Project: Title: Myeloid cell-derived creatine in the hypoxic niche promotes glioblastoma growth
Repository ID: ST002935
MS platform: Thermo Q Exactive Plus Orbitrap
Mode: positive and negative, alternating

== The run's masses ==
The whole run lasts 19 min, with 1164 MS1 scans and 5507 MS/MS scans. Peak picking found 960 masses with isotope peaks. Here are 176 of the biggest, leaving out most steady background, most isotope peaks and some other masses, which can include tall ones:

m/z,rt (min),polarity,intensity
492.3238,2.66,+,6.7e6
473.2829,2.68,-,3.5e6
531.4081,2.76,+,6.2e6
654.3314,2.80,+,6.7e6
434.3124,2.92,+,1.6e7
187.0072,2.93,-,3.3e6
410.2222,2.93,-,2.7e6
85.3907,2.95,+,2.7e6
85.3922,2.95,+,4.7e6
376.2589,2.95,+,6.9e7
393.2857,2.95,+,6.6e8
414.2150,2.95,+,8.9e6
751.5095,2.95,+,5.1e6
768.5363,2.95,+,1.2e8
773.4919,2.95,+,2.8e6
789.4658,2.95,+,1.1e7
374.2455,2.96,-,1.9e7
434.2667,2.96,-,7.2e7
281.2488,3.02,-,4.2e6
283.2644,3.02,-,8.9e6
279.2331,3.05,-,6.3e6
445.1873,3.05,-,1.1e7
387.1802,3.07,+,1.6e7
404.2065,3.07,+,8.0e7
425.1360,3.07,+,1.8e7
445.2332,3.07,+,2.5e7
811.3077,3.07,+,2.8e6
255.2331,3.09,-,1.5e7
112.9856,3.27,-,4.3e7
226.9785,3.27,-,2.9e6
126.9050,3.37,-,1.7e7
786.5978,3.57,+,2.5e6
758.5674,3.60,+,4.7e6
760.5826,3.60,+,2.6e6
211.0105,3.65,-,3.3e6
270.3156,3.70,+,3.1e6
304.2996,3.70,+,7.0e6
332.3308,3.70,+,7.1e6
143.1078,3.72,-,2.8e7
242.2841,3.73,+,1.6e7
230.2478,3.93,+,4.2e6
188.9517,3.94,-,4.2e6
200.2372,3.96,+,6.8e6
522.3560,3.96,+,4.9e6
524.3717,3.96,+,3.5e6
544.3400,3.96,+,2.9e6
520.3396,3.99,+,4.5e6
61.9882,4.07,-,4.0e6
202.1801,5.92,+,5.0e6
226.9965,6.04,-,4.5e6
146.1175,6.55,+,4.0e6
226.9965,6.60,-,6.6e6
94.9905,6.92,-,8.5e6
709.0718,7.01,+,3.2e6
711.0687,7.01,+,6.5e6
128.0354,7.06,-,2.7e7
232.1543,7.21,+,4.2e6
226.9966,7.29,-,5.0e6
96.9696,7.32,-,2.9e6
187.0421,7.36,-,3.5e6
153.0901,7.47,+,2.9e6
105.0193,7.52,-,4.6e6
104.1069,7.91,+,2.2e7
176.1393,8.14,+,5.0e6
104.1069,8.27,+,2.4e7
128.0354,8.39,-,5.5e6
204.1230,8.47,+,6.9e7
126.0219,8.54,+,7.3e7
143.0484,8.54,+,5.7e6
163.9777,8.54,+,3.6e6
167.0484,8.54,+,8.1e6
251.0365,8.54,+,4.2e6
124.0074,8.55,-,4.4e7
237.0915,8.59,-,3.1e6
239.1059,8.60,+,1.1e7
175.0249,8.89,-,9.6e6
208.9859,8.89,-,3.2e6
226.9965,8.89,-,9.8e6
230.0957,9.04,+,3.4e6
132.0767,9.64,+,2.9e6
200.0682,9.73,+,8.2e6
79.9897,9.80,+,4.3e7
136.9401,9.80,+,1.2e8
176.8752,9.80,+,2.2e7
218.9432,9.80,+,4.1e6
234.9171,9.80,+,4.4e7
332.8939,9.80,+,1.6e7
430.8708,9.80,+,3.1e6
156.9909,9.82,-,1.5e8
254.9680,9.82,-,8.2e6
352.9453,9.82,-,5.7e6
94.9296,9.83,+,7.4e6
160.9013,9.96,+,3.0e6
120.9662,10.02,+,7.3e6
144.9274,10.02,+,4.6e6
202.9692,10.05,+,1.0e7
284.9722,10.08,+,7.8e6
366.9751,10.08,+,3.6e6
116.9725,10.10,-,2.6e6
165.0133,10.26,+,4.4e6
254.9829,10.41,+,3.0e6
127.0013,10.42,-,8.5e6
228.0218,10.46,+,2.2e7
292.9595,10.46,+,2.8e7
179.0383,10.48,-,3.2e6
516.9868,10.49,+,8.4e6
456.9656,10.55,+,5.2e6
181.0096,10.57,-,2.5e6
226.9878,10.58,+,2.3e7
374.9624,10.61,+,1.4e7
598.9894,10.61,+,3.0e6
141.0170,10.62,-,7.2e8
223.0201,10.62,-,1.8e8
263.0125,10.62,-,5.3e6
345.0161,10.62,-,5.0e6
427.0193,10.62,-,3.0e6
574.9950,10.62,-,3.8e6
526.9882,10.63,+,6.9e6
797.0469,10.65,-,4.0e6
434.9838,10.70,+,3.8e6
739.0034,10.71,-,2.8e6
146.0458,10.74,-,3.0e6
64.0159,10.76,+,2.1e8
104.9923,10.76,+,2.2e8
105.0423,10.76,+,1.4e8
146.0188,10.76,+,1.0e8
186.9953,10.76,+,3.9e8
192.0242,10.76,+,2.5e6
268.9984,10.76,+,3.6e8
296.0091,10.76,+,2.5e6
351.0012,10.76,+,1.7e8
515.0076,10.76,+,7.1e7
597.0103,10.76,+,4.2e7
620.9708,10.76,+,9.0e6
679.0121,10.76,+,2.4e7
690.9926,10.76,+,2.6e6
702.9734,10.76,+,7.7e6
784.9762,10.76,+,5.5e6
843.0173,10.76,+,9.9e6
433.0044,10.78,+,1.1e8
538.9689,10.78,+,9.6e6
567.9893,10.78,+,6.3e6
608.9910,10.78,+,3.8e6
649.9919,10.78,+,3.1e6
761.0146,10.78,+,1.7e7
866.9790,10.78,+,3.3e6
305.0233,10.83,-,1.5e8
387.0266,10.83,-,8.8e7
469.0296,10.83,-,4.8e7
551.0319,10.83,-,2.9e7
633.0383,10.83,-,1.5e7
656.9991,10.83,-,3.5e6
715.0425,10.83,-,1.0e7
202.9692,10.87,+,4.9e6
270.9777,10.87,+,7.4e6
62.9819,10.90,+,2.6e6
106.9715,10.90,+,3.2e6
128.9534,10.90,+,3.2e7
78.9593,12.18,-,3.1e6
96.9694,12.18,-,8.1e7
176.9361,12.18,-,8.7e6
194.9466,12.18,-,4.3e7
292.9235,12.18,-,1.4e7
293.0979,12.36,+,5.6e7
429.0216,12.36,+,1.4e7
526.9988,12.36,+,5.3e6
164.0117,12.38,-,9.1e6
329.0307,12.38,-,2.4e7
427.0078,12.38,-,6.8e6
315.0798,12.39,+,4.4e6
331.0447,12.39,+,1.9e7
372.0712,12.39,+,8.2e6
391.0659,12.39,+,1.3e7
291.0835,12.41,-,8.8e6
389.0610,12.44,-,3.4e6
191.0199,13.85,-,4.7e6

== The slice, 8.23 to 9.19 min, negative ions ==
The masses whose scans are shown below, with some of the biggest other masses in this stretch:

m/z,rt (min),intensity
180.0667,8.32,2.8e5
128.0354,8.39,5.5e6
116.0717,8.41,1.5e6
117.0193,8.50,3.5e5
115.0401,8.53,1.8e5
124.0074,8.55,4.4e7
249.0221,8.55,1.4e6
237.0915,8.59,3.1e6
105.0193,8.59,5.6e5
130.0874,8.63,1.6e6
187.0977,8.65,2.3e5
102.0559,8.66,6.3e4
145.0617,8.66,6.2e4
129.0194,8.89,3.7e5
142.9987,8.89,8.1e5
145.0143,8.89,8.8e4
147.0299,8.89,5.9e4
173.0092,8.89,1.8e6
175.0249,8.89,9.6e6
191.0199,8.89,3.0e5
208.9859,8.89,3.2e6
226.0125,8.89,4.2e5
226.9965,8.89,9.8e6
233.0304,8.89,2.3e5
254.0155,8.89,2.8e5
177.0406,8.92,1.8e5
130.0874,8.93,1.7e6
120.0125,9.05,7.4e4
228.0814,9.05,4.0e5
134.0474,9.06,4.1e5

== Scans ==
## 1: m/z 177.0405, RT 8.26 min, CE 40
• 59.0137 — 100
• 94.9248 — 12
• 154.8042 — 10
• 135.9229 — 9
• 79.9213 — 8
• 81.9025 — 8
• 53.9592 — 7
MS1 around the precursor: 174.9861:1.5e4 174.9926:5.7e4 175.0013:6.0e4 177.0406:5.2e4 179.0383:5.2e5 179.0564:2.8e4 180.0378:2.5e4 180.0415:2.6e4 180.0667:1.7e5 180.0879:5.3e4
Best ion formula, uncertain: C6H9O6-. Confidence 0.89.
Assigned peaks:
- 59.0137 C2H3O2- (loss of C4H6O4)

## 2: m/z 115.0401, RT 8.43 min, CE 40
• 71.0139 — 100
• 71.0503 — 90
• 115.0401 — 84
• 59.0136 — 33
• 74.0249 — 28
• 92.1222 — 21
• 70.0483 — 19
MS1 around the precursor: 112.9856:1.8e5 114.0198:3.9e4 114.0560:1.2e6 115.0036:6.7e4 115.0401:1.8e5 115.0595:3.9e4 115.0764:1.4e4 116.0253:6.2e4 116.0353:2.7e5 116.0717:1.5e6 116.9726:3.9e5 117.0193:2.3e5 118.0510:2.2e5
C5H7O3-; most likely C5H8O3 as [M-H]-. No structure assigned. Confidence 0.96.
Assigned peaks:
- 115.0401 C5H7O3- (precursor)
- 71.0503 C4H7O- (loss of CO2)
- 71.0139 C3H3O2- (loss of C2H4O)
- 59.0136 C2H3O2- (loss of C3H4O)
Candidates for C5H8O3 [M-H]-, with the chance of each:
- 5-oxopentanoate, O=CCCCC(=O)O, p=18%
- none of these, p=82%

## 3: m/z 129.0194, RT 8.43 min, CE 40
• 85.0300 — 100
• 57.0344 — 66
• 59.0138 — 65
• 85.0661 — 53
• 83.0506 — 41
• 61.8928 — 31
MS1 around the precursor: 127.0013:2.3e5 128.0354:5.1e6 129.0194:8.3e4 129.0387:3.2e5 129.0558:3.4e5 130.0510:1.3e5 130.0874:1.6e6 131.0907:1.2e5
C5H5O4-; most likely C5H6O4 as [M-H]-. No structure assigned. Confidence 0.96.
Assigned peaks:
- 85.0300 C4H5O2- (loss of CO2)
- 59.0138 C2H3O2- (loss of C3H2O2)
- 57.0344 C3H5O- (loss of C2O3)
Candidates for C5H6O4 [M-H]-, with the chance of each:
- Itaconic acid, C=C(CC(=O)O)C(=O)O, p=29%
- Acetylpyruvic acid, CC(=O)CC(=O)C(=O)O, p=9%
- 3-hydroxy-3-methyloxolane-2,5-dione, CC1(O)CC(=O)OC1=O, p=4%
- O=C1CCC(C(=O)O)O1, p=4%
- none of these, p=54%

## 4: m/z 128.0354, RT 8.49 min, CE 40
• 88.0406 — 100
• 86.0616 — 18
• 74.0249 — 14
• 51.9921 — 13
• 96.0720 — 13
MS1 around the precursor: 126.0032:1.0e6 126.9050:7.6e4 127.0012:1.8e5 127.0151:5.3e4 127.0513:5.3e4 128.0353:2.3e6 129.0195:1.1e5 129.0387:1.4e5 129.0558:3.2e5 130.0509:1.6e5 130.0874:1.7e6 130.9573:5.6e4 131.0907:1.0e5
Composition C5H6NO3-; not identified further. Confidence 0.93.
Assigned peaks:
- 74.0249 C2H4NO2- (loss of C3H2O)
Candidates for C5H7NO3 [M-H]-, with the chance of each:
- 2-methylmorpholine-3,5-dione, CC1OCC(=O)NC1=O, p=7%
- dimethadione, CC1(C)OC(=O)N=C1O, p=6%
- none of these, p=87%

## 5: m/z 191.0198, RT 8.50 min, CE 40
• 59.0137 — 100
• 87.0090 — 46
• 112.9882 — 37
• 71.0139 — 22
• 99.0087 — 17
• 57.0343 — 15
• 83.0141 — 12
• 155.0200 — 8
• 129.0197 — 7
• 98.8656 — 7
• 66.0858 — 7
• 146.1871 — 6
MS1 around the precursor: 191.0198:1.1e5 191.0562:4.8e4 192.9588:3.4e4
Composition C6H7O7-; not identified further. Confidence 1.00.
Assigned peaks:
- 129.0197 C5H5O4- (loss of CH2O3)
- 112.9882 C4HO4- (loss of C2H6O3)
- 99.0087 C4H3O3- (loss of C2H4O4)
- 87.0090 C3H3O3- (loss of C3H4O4)
- 83.0141 C4H3O2- (loss of C2H4O5)
- 71.0139 C3H3O2- (loss of C3H4O5)
- 59.0137 C2H3O2- (loss of C4H4O5)
- 57.0343 C3H5O- (loss of C3H2O6)

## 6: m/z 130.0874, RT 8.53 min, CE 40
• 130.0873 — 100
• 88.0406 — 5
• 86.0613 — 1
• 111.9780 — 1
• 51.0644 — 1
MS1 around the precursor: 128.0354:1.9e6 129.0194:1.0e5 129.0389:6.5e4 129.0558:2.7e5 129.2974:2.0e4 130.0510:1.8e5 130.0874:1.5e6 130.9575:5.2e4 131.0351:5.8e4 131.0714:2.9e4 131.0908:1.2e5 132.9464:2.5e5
Composition C6H12NO2-; not identified further. Confidence 0.98.
Assigned peaks:
- 130.0873 C6H12NO2- (precursor)
- 88.0406 C3H6NO2- (loss of C3H6)
- 86.0613 C4H8NO- (loss of C2H4O)

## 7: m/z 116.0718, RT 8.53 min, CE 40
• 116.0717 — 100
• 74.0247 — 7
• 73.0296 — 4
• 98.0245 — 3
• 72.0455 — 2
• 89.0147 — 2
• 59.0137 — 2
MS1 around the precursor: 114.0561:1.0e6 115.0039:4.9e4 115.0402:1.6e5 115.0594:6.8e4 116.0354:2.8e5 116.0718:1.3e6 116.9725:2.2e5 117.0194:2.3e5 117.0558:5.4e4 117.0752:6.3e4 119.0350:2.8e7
Composition C5H10NO2-; not identified further. Confidence 1.00.
Assigned peaks:
- 116.0717 C5H10NO2- (precursor)
- 74.0247 C2H4NO2- (loss of C3H6)
- 73.0296 C3H5O2- (loss of C2H5N)
- 72.0455 C3H6NO- (loss of C2H4O)
- 59.0137 C2H3O2- (loss of C3H7N)

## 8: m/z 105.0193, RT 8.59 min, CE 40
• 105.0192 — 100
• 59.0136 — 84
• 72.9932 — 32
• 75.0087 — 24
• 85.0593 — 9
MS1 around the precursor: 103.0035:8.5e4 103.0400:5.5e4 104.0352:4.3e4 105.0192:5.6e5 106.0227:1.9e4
Composition C3H5O4-; not identified further. Confidence 1.00.
Assigned peaks:
- 105.0192 C3H5O4- (precursor)
- 75.0087 C2H3O3- (loss of CH2O)
- 72.9932 C2HO3- (loss of CH4O)
- 59.0136 C2H3O2- (loss of CH2O2)

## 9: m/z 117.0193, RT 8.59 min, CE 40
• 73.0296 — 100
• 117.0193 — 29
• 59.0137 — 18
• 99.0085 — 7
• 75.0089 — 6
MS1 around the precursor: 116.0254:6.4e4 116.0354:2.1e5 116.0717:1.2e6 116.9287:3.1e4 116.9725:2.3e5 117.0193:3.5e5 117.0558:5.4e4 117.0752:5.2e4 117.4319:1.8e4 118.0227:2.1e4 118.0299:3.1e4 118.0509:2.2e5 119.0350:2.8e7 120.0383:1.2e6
Composition C4H5O4-; not identified further. Confidence 1.00.
Assigned peaks:
- 117.0193 C4H5O4- (precursor)
- 99.0085 C4H3O3- (loss of H2O)
- 75.0089 C2H3O3- (loss of C2H2O)
- 73.0296 C3H5O2- (loss of CO2)
- 59.0137 C2H3O2- (loss of C2H2O2)

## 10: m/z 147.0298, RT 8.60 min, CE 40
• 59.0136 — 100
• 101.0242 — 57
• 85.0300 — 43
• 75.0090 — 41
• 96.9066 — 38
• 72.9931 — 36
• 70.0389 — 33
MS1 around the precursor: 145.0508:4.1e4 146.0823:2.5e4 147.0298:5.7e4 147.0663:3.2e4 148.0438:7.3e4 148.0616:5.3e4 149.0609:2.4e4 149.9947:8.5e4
Composition C5H7O5-; not identified further. Confidence 0.99.
Assigned peaks:
- 101.0242 C4H5O3- (loss of CH2O2)
- 85.0300 C4H5O2- (loss of CH2O3)
- 75.0090 C2H3O3- (loss of C3H4O2)
- 72.9931 C2HO3- (loss of C3H6O2)
- 59.0136 C2H3O2- (loss of C3H4O3)

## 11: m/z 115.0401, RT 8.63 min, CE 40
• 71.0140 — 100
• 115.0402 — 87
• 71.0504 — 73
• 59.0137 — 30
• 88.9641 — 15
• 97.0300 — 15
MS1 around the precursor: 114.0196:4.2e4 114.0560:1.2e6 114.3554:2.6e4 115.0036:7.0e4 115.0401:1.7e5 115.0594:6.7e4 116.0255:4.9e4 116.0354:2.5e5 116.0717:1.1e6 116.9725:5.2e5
C5H7O3-; most likely C5H8O3 as [M-H]-. No structure assigned. Confidence 0.94.
Assigned peaks:
- 115.0402 C5H7O3- (precursor)
- 97.0300 C5H5O2- (loss of H2O)
- 71.0504 C4H7O- (loss of CO2)
- 71.0140 C3H3O2- (loss of C2H4O)
- 59.0137 C2H3O2- (loss of C3H4O)
Candidates for C5H8O3 [M-H]-, with the chance of each:
- 5-oxopentanoate, O=CCCCC(=O)O, p=17%
- none of these, p=83%

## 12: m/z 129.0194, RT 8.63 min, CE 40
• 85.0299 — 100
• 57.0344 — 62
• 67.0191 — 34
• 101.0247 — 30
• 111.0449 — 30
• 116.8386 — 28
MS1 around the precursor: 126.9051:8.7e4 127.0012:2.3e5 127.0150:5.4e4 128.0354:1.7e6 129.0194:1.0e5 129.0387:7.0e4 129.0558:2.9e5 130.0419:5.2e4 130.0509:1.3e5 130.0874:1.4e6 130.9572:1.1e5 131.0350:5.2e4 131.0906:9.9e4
C5H5O4-; most likely C5H6O4 as [M-H]-. No structure assigned. Confidence 0.96.
Assigned peaks:
- 101.0247 C4H5O3- (loss of CO)
- 85.0299 C4H5O2- (loss of CO2)
- 67.0191 C4H3O- (loss of CH2O3)
- 57.0344 C3H5O- (loss of C2O3)
Candidates for C5H6O4 [M-H]-, with the chance of each:
- O=C(O)C(O)=CC=CO (in silico), p=6%
- Acetylpyruvic acid, CC(=O)CC(=O)C(=O)O, p=5%
- 3-hydroxy-2,3-dihydrofuran-5-carboxylic acid, O=C(O)C1=CC(O)CO1, p=5%
- none of these, p=84%

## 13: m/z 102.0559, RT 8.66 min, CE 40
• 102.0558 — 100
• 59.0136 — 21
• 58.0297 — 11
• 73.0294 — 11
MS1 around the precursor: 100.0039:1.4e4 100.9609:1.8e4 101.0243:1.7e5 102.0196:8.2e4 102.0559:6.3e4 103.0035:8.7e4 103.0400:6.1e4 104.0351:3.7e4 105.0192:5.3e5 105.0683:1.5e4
C4H8NO2-; most likely C4H9NO2 as [M-H]-. No structure assigned. Confidence 0.99.
Assigned peaks:
- 102.0558 C4H8NO2- (precursor)
- 73.0294 C3H5O2- (loss of CH3N)
- 59.0136 C2H3O2- (loss of C2H5N)
- 58.0297 C2H4NO- (loss of C2H4O)
Candidates for C4H9NO2 [M-H]-, with the chance of each:
- 3-aminoisobutanoic acid, CC(CN)C(=O)O, p=34%
- none of these, p=66%

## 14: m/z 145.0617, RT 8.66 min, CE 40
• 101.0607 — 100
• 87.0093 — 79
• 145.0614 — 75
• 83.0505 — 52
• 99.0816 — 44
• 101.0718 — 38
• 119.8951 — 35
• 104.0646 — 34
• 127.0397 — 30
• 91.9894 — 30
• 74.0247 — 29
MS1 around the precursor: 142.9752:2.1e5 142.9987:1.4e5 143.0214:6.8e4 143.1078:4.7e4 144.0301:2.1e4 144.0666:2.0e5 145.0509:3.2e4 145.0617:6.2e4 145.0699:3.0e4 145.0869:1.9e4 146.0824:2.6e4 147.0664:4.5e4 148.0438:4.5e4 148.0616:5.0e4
C5H9N2O3-; most likely C5H10N2O3 as [M-H]-. No structure assigned. The spectrum may be mixed.

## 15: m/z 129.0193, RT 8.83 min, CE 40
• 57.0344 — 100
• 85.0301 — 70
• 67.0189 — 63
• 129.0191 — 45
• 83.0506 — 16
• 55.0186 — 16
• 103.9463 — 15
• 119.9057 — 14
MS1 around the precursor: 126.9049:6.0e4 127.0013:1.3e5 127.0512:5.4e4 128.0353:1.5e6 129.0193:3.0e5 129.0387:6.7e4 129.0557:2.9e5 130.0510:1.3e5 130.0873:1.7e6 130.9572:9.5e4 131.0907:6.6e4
Composition C5H5O4-; not identified further. Confidence 1.00.
Assigned peaks:
- 129.0191 C5H5O4- (precursor)
- 85.0301 C4H5O2- (loss of CO2)
- 67.0189 C4H3O- (loss of CH2O3)
- 57.0344 C3H5O- (loss of C2O3)
- 55.0186 C3H3O- (loss of C2H2O3)

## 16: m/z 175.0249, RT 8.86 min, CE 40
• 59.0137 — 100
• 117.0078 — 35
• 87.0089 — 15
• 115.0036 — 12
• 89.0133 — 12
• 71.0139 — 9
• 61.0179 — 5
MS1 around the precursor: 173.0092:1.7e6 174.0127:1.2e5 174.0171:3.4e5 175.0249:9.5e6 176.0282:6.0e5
This mass peaks at the same time as that of scan 3, and together they fit one molecule, C5H6O4, as [M-H]- there and [M+HCOO]- here. So this ion is probably C6H7O6-.
Assigned peaks:
- 115.0036 C4H3O4- (loss of C2H4O2)
- 87.0089 C3H3O3- (loss of C3H4O3)
- 71.0139 C3H3O2- (loss of C3H4O4)
- 59.0137 C2H3O2- (loss of C4H4O4)

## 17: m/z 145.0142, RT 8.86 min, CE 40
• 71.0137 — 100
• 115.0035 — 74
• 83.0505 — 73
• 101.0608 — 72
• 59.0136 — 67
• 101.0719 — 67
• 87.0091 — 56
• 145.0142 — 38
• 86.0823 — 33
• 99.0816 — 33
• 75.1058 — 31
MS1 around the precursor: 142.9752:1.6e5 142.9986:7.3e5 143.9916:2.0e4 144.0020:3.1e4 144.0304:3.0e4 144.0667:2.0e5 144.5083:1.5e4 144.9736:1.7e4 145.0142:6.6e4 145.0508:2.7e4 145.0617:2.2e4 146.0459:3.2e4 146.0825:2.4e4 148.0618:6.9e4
Composition C5H5O5-; not identified further. The spectrum may be mixed.

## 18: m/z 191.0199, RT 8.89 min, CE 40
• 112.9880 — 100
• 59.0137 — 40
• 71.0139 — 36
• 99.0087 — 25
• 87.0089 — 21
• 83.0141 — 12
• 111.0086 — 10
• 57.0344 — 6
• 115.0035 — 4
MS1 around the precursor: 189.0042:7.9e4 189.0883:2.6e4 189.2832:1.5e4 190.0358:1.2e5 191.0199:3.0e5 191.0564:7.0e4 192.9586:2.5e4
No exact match. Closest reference: Dehydroascorbic acid, O=C1OC(C(O)CO)C(=O)C1=O ([M-H]- 173.0092), shifted by +18.0106 (+H2O). That gives C6H7O7-. The link is tentative.
Assigned peaks:
- 115.0035 C4H3O4- (loss of C2H4O3)
- 112.9880 C4HO4- (loss of C2H6O3)
- 111.0086 C5H3O3- (loss of CH4O4)
- 99.0087 C4H3O3- (loss of C2H4O4)
- 87.0089 C3H3O3- (loss of C3H4O4)
- 83.0141 C4H3O2- (loss of C2H4O5)
- 71.0139 C3H3O2- (loss of C3H4O5)
- 59.0137 C2H3O2- (loss of C4H4O5)
- 57.0344 C3H5O- (loss of C3H2O6)

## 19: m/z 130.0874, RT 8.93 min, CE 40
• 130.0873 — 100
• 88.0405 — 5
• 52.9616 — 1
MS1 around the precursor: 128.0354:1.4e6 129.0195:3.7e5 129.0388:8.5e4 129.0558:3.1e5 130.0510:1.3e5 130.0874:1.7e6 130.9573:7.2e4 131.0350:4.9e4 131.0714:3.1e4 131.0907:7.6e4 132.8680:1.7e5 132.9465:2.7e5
Composition C6H12NO2-; not identified further. A better scan would help confirm this. Confidence 0.97.
Assigned peaks:
- 130.0873 C6H12NO2- (precursor)
- 88.0405 C3H6NO2- (loss of C3H6)

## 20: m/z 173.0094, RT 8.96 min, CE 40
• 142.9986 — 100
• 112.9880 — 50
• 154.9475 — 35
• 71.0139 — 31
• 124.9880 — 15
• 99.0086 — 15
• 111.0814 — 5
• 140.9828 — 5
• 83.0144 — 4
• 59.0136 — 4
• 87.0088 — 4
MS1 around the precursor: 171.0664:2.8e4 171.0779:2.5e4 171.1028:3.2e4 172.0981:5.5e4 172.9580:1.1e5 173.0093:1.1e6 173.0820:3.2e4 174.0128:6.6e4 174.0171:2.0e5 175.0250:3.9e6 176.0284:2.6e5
[M-H]-, C6H6O6, C1(C(O)CO)OC(=O)C(=O)C1=O, Dehydroascorbic acid [level 2].
Assigned peaks:
- 142.9986 C5H3O5- (loss of CH2O)
- 112.9880 C4HO4- (loss of C2H4O2)
- 99.0086 C4H3O3- (loss of C2H2O3)
- 87.0088 C3H3O3- (loss of C3H2O3)
- 83.0144 C4H3O2- (loss of C2H2O4)
- 71.0139 C3H3O2- (loss of C3H2O4)
- 59.0136 C2H3O2- acetate or sugar cross-ring ion

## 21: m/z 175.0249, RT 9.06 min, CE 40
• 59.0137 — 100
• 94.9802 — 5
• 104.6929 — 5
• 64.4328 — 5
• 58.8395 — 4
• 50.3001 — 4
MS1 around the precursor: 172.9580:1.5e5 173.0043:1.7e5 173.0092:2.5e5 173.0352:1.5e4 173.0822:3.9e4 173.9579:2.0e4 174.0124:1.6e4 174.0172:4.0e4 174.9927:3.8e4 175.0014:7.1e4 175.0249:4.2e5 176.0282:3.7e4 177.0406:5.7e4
This mass peaks at the same time as that of scan 3, and together they fit one molecule, C5H6O4, as [M-H]- there and [M+HCOO]- here. So this ion is probably C6H7O6-.
Assigned peaks:
- 59.0137 C2H3O2- (loss of C4H4O4)

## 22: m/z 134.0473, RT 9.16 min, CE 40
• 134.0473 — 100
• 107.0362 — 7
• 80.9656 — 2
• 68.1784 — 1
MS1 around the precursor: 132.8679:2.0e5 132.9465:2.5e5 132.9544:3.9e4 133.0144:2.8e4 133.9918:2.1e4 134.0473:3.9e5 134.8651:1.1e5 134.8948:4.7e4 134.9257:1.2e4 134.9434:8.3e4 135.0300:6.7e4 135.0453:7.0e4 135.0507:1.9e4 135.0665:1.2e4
Composition C5H4N5-; not identified further. Confidence 1.00.
Assigned peaks:
- 134.0473 C5H4N5- (precursor)
- 107.0362 C4H3N4- (loss of HCN)

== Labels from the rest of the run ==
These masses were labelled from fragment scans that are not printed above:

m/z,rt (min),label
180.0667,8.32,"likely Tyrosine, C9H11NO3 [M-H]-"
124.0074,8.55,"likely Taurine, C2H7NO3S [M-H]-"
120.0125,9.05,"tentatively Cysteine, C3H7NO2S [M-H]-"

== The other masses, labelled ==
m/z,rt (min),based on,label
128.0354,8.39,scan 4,C5H6NO3-
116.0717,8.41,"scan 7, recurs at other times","C5H10NO2- (perhaps background, or a peak's tail)"
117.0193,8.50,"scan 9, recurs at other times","C4H5O4- (perhaps background, or a peak's tail)"
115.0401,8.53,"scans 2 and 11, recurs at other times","probably C5H8O3 [M-H]- (perhaps background, or a peak's tail)"
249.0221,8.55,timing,probably [2M-H]- of the molecule that gives 124.0074 (likely Taurine)
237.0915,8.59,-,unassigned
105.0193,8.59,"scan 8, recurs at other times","C3H5O4- (perhaps background, or a peak's tail)"
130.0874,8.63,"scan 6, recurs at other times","C6H12NO2- (perhaps background, or a peak's tail)"
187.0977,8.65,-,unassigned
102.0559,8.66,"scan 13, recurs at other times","probably C4H9NO2 [M-H]- (perhaps background, or a peak's tail)"
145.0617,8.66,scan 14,probably C5H10N2O3 [M-H]- (the spectrum may be mixed)
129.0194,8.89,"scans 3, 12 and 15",probably C5H6O4 [M-H]-
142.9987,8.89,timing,probably an in-source fragment of the molecule that gives 173.0092 (putatively Dehydroascorbic acid)
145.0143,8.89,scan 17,probably C5H5O5- (the spectrum may be mixed)
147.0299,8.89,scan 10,C5H7O5-
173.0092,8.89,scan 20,"putatively Dehydroascorbic acid, C6H6O6 [M-H]-"
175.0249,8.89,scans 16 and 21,C6H7O6-
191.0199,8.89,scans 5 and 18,"C6H7O7-, which with 226.9965 and 254.0155 fits [M-H]- of C6H8O7"
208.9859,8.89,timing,probably [M+Cl]- of the molecule that gives 173.0092 (putatively Dehydroascorbic acid)
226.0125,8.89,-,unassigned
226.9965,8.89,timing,probably [M+Cl]- of the molecule that gives 191.0199 (C6H8O7)
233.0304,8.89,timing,probably [M+CH3COO]- of the molecule that gives 173.0092 (putatively Dehydroascorbic acid)
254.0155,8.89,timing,probably [M+NO3]- of the molecule that gives 191.0199 (C6H8O7)
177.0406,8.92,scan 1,tentatively C6H9O6-
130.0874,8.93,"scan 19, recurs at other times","probably C6H12NO2- (perhaps background, or a peak's tail)"
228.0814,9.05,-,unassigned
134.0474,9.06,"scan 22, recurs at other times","C5H4N5- (perhaps background, or a peak's tail)"

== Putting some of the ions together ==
- At 8.55 min, 2 masses probably come from one molecule, likely Taurine (C2H7NO3S): 124.0074 [M-H]- and 249.0221 [2M-H]-.
- At 8.89 min, 4 masses probably come from one molecule, putatively Dehydroascorbic acid (C6H6O6): 173.0092 [M-H]-, 233.0304 [M+CH3COO]-, 208.9859 [M+Cl]- and 142.9987 fragment.
- At 8.89 min, 3 masses probably come from one molecule, C6H8O7: 191.0199 [M-H]-, 226.9965 [M+Cl]- and 254.0155 [M+NO3]-.